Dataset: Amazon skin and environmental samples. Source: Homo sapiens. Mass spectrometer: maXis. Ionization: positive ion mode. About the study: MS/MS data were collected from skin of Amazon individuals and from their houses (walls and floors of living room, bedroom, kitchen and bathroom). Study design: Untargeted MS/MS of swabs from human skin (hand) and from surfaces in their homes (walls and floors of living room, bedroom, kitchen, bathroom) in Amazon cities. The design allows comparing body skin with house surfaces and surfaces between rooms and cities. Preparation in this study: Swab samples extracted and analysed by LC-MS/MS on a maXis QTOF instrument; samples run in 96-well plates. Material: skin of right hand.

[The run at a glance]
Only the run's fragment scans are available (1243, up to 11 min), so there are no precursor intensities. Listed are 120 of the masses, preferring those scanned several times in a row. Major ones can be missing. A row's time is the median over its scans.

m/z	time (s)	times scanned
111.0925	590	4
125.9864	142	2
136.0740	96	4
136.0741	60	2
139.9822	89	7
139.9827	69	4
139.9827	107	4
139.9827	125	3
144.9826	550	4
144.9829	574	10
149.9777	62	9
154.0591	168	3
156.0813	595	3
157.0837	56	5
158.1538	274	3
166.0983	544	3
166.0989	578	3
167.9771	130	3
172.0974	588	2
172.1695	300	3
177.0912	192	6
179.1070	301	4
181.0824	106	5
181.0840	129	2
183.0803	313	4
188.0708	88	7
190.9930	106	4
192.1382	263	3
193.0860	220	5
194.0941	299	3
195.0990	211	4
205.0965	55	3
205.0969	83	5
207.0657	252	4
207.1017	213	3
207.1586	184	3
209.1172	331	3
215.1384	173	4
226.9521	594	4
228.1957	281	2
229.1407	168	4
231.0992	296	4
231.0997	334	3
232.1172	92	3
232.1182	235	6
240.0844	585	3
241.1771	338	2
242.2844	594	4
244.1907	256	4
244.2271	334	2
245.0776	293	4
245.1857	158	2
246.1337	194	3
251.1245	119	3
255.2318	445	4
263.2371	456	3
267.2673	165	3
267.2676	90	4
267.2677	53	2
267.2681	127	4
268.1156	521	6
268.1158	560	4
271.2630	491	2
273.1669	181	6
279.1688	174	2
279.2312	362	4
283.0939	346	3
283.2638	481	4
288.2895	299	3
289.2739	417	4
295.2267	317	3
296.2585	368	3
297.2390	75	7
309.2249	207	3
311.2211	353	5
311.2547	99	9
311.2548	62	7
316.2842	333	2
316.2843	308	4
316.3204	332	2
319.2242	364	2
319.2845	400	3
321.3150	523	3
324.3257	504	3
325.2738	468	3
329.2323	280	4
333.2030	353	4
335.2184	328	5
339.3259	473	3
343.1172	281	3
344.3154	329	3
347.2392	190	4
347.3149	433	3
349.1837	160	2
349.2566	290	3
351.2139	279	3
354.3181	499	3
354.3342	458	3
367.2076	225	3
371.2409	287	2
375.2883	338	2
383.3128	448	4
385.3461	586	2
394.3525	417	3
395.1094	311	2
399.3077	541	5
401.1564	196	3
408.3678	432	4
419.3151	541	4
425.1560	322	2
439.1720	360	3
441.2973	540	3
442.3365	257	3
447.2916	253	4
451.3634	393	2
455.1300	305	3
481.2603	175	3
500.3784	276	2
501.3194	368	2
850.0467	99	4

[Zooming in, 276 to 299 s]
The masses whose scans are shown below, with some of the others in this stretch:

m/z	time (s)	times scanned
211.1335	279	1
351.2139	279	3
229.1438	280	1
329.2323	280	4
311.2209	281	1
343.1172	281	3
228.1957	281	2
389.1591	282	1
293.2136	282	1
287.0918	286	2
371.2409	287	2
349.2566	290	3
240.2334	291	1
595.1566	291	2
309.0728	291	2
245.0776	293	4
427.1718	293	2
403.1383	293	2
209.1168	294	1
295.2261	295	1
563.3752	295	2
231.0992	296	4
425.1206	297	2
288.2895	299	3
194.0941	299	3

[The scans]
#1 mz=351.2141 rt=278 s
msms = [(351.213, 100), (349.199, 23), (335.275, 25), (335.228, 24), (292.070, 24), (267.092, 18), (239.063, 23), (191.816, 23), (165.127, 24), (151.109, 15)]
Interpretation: Best ion formula, uncertain: C18H32NaO5+. This ion alone may not settle the call.

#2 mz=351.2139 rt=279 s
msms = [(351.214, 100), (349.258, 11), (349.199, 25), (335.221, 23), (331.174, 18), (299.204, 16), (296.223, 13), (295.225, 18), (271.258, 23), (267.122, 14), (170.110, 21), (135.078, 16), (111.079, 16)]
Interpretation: Best ion formula, uncertain: C18H32NaO5+. This ion alone may not settle the call.

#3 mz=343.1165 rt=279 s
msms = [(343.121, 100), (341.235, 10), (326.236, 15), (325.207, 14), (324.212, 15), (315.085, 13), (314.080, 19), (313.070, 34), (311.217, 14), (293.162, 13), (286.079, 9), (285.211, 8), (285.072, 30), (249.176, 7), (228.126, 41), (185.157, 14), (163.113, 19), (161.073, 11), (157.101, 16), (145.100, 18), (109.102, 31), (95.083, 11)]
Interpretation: Losses from the precursor: C2H4 to 315.085. Small ions: 157.101 C12H13+, 109.102 C8H13+.

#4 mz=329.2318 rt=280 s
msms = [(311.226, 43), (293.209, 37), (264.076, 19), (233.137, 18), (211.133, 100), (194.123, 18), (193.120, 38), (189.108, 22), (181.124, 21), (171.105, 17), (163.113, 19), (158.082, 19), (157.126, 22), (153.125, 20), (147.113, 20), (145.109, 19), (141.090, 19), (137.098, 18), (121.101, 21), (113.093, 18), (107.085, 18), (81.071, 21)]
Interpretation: Best ion formula, uncertain: C18H33O5+. Much of the strong signal is not assigned to this ion.

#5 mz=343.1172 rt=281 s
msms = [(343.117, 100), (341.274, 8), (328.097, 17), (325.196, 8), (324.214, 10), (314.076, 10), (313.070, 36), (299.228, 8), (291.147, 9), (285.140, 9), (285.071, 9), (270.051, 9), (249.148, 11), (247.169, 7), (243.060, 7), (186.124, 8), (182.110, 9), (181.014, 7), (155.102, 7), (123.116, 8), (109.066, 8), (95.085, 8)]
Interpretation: Best ion formula, uncertain: C19H19O6+.

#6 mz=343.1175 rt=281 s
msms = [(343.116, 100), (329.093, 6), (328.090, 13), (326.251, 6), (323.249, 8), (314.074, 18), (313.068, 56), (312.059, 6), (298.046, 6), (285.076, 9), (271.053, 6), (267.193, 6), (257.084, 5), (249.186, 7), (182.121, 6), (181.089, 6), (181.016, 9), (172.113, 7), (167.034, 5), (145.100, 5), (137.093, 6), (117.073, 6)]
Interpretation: Likely formula C19H18O6 ([M+H]+, ion C19H19O6+).

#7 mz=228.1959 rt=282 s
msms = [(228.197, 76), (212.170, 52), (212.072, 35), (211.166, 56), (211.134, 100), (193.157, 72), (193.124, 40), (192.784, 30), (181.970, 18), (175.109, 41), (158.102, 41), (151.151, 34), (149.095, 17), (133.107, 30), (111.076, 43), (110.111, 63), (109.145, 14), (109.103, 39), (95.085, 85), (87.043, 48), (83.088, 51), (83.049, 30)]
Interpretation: Composition C13H26NO2+; not identified further. Much of the strong signal is not assigned to this ion.

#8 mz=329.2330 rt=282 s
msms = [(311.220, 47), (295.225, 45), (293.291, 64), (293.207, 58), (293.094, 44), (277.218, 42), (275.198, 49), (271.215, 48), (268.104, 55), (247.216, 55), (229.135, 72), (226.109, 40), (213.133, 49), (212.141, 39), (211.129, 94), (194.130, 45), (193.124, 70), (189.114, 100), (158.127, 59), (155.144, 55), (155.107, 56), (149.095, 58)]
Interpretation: Best ion formula, uncertain: C18H33O5+. Much of the strong signal is not assigned to this ion.

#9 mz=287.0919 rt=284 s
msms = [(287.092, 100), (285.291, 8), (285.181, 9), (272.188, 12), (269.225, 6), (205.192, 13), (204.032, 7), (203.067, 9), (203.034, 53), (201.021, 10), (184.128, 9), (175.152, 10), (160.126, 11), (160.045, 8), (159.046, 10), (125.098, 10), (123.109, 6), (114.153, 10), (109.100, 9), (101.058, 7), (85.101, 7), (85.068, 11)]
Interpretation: Best ion formula, uncertain: C16H15O5+.

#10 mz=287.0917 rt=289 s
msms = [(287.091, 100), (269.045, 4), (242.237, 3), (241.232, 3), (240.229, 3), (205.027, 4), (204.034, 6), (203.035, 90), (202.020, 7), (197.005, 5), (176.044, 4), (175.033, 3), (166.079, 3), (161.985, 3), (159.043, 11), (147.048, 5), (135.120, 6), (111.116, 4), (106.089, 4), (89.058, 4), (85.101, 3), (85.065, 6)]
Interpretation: Likely formula C16H14O5 ([M+H]+, ion C16H15O5+). (p = 0.96). Likely class: Coumarins and derivatives.
Peaks: 287.091 C16H15O5+ precursor; 203.035 C11H7O4+ (C5H8O lost); 159.043 C10H7O2+ (C6H8O3 lost); 85.065 C5H9O+
Structure candidates for C16H14O5 [M+H]+, most likely first: Oxypeucedanin, CC1(C)OC1COc1c2ccoc2cc2oc(=O)ccc12, p=32%; 4-(1-hydroxy-3-methylbut-3-enoxy)furo[3,2-g]chromen-7-one, C=C(C)CC(O)Oc1c2ccoc2cc2oc(=O)ccc12, p=10%; Pabulenol, C=C(C)C(O)COc1c2ccoc2cc2oc(=O)ccc12, p=7%; other, p=51%

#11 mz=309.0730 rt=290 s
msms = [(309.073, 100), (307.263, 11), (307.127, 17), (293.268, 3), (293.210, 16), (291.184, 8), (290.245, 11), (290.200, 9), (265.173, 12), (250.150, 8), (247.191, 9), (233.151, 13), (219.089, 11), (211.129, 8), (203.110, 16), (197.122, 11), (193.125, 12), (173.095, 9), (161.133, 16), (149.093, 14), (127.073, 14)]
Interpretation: Appears at about the same time as scan 10, and the two masses fit one molecule, C16H14O5, as [M+H]+ there and [M+Na]+ here. That would make the ion C16H14NaO5+.

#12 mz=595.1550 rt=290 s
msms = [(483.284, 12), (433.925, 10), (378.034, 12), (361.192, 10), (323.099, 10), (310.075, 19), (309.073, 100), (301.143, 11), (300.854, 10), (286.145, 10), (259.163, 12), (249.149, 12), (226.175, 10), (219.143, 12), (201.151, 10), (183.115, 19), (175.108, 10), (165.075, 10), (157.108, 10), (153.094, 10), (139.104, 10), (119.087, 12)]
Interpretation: Elutes with scan 10, and together they fit one molecule, C16H14O5, as [M+H]+ there and [2M+Na]+ here. That would make the ion C32H28NaO10+.
Peaks: 378.034 C18H11NaO8+•; 323.099 C12H19O10+; 309.073 C16H14NaO5+; 301.143 C18H21O4+; 175.108 C10H16NaO+; 165.075 C6H13O5+

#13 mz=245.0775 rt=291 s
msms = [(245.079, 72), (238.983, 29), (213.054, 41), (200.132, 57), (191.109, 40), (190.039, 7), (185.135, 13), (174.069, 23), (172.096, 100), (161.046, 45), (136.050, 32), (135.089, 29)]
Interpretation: Best ion formula, uncertain: C12H14NaO4+. This scan alone may not settle the call. Much of the strong signal is not assigned to this ion.

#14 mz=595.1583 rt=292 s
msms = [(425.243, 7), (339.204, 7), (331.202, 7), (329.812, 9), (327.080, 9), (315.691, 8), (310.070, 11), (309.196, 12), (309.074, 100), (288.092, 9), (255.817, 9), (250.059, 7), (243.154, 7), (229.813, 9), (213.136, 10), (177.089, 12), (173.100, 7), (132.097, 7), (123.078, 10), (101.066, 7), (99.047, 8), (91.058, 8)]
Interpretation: Appears at about the same time as scan 10, and the two masses fit one molecule, C16H14O5, as [M+H]+ there and [2M+Na]+ here. The ion is then C32H28NaO10+.
Peaks: 310.070 C14H14O8+•; 177.089 C9H14NaO2+; 123.078 C6H12NaO+

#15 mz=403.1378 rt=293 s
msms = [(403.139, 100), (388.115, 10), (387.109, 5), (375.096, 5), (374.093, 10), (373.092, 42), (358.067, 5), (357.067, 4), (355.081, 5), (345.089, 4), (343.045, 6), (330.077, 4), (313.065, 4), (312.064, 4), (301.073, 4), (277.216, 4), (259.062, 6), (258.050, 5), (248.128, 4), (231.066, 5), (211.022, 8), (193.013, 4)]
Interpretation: Tentatively Nobiletin, COc1ccc(-c2cc(=O)c3c(OC)c(OC)c(OC)c(OC)c3o2)cc1OC or a related isomer (C21H22O8, [M+H]+). (p = 0.63). Likely class: Flavonoids.
Peaks: 403.139 C21H23O8+ precursor; 388.115 C20H20O8+•; 387.109 C20H19O8+ (CH4 lost); 373.092 C19H17O8+ (C2H6 lost); 355.081 C19H15O7+; 312.064 C17H12O6+•; 231.066 C13H11O4+ (C8H12O4 lost); 193.013 C9H5O5+
Structure candidates for C21H22O8 [M+H]+, most likely first: Nobiletin, COc1ccc(-c2cc(=O)c3c(OC)c(OC)c(OC)c(OC)c3o2)cc1OC, p=9%; COc1ccc(OC)c(-c2cc(=O)c3c(OC)c(OC)c(OC)c(OC)c3o2)c1, p=8%; Hexamethylquercetagetin, COc1ccc(-c2oc3cc(OC)c(OC)c(OC)c3c(=O)c2OC)cc1OC, p=5%; other, p=78%

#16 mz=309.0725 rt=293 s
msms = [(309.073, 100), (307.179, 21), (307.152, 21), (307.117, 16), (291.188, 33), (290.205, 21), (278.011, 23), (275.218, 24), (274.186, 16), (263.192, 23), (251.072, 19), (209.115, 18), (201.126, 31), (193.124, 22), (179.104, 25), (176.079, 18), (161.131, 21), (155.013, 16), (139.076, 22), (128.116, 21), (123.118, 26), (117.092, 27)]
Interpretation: Comes out with scan 10, and together they fit one molecule, C16H14O5, as [M+H]+ there and [M+Na]+ here. The ion is then C16H14NaO5+.

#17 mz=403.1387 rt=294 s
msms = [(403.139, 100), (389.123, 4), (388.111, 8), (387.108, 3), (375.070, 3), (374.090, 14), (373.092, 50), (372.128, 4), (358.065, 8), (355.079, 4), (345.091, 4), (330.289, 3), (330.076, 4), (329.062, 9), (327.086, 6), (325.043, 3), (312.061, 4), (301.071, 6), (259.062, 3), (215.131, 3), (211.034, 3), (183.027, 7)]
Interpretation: Likely formula C21H22O8 ([M+H]+, ion C21H23O8+). (p = 0.94). Likely class: Flavonoids.
Peaks: 403.139 C21H23O8+ precursor; 389.123 C20H21O8+ (CH2 lost); 387.108 C20H19O8+ (CH4 lost); 373.092 C19H17O8+ (C2H6 lost); 355.079 C19H15O7+; 327.086 C18H15O6+ (C3H8O2 lost); 301.071 C16H13O6+ (C5H10O2 lost)
Structure candidates for C21H22O8 [M+H]+, most likely first: Nobiletin, COc1ccc(-c2cc(=O)c3c(OC)c(OC)c(OC)c(OC)c3o2)cc1OC, p=9%; Hexamethylquercetagetin, COc1ccc(-c2oc3cc(OC)c(OC)c(OC)c3c(=O)c2OC)cc1OC, p=6%; COc1ccc(OC)c(-c2cc(=O)c3c(OC)c(OC)c(OC)c(OC)c3o2)c1, p=4%; other, p=81%

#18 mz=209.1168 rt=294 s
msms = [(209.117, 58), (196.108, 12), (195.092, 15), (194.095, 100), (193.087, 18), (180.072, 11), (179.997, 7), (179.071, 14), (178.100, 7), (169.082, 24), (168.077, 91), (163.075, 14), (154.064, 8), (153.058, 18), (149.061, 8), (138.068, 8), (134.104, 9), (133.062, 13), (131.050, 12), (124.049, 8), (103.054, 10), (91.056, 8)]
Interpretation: [M+H]+ of C12H16O3; best candidate, uncertain: Elemicin, C=CCc1cc(OC)c(OC)c(OC)c1. (p = 0.51). Likely class: Phenol ethers.
Peaks: 209.117 C12H17O3+ precursor; 194.095 C11H14O3+•; 193.087 C11H13O3+ (CH4 lost); 179.071 C10H11O3+ (C2H6 lost); 168.077 C9H12O3+•; 163.075 C10H11O2+ (C2H6O lost); 131.050 C9H7O+; 103.054 C8H7+ (C4H10O3 lost)
Structure candidates for C12H16O3 [M+H]+, most likely first: Elemicin, C=CCc1cc(OC)c(OC)c(OC)c1, p=51%; gamma-Asarone, C=CCc1cc(OC)c(OC)cc1OC, p=15%; 1,2,3-trimethoxy-4-prop-2-enylbenzene, C=CCc1ccc(OC)c(OC)c1OC, p=5%; other, p=29%

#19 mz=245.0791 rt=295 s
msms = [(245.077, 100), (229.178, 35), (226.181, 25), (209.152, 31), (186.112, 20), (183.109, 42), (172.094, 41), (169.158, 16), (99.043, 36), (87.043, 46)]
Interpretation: Best ion formula, uncertain: C12H14NaO4+. This scan alone may not settle the call.

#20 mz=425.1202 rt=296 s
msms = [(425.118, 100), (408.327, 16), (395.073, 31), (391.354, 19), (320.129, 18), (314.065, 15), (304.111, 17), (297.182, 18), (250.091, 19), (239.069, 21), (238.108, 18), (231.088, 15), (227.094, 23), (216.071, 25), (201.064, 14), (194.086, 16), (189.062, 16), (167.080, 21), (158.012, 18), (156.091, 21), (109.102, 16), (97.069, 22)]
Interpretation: Comes out with scan 15, and together they fit one molecule, C21H22O8, as [M+H]+ there and [M+Na]+ here. So this ion is probably C21H22NaO8+.

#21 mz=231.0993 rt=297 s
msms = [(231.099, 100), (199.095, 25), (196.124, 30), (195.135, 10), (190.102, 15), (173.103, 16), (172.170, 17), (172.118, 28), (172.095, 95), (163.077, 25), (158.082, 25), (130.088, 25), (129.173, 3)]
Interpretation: Elutes with scan 18, and the two masses fit one molecule, C12H16O3, as [M+H]+ there and [M+Na]+ here. That would make the ion C12H16NaO3+.

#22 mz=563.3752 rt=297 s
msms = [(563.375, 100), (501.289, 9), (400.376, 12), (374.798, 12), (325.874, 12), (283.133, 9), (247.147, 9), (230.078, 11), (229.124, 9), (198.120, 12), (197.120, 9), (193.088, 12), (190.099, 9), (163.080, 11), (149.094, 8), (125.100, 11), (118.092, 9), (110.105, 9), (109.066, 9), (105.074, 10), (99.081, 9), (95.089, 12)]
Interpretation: Best ion formula, uncertain: C27H56NaO10+. This ion alone may not settle the call.

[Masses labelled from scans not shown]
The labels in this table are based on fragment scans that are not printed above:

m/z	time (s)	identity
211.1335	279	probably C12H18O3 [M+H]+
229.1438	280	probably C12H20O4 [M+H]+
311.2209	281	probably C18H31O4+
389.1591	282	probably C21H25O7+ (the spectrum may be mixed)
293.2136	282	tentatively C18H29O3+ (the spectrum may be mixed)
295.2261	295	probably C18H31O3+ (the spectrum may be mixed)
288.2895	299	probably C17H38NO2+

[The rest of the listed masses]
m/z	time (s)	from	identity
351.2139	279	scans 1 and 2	tentatively C18H32NaO5+
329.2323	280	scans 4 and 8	tentatively C18H33O5+ (the spectrum may be mixed)
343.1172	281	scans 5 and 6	probably C19H18O6 [M+H]+
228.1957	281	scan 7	probably C13H26NO2+ (the spectrum may be mixed)
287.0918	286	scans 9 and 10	probably C16H14O5 [M+H]+
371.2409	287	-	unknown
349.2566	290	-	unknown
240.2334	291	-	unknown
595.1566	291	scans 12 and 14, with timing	probably [2M+Na]+ of the molecule that gives 287.0918 (C16H14O5)
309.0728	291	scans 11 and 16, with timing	probably [M+Na]+ of the molecule that gives 287.0918 (C16H14O5)
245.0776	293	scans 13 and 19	tentatively C12H14NaO4+ (the spectrum may be mixed)
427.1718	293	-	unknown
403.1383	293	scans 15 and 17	tentatively Nobiletin or an isomer, C21H22O8 [M+H]+
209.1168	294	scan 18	tentatively Elemicin, C12H16O3 [M+H]+
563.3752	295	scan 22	tentatively C27H56NaO10+
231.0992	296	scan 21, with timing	probably [M+Na]+ of the molecule that gives 209.1168 (tentatively Elemicin)
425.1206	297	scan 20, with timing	probably [M+Na]+ of the molecule that gives 403.1383 (tentatively Nobiletin or an isomer)
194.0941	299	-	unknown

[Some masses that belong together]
- At 286 s, 3 masses probably come from one molecule, C16H14O5: 287.0918 [M+H]+, 309.0728 [M+Na]+ and 595.1566 [2M+Na]+.
- At 293 s, 2 masses probably come from one molecule, tentatively Nobiletin or an isomer (C21H22O8): 403.1383 [M+H]+ and 425.1206 [M+Na]+.
- At 294 s, 2 masses probably come from one molecule, tentatively Elemicin (C12H16O3): 209.1168 [M+H]+ and 231.0992 [M+Na]+.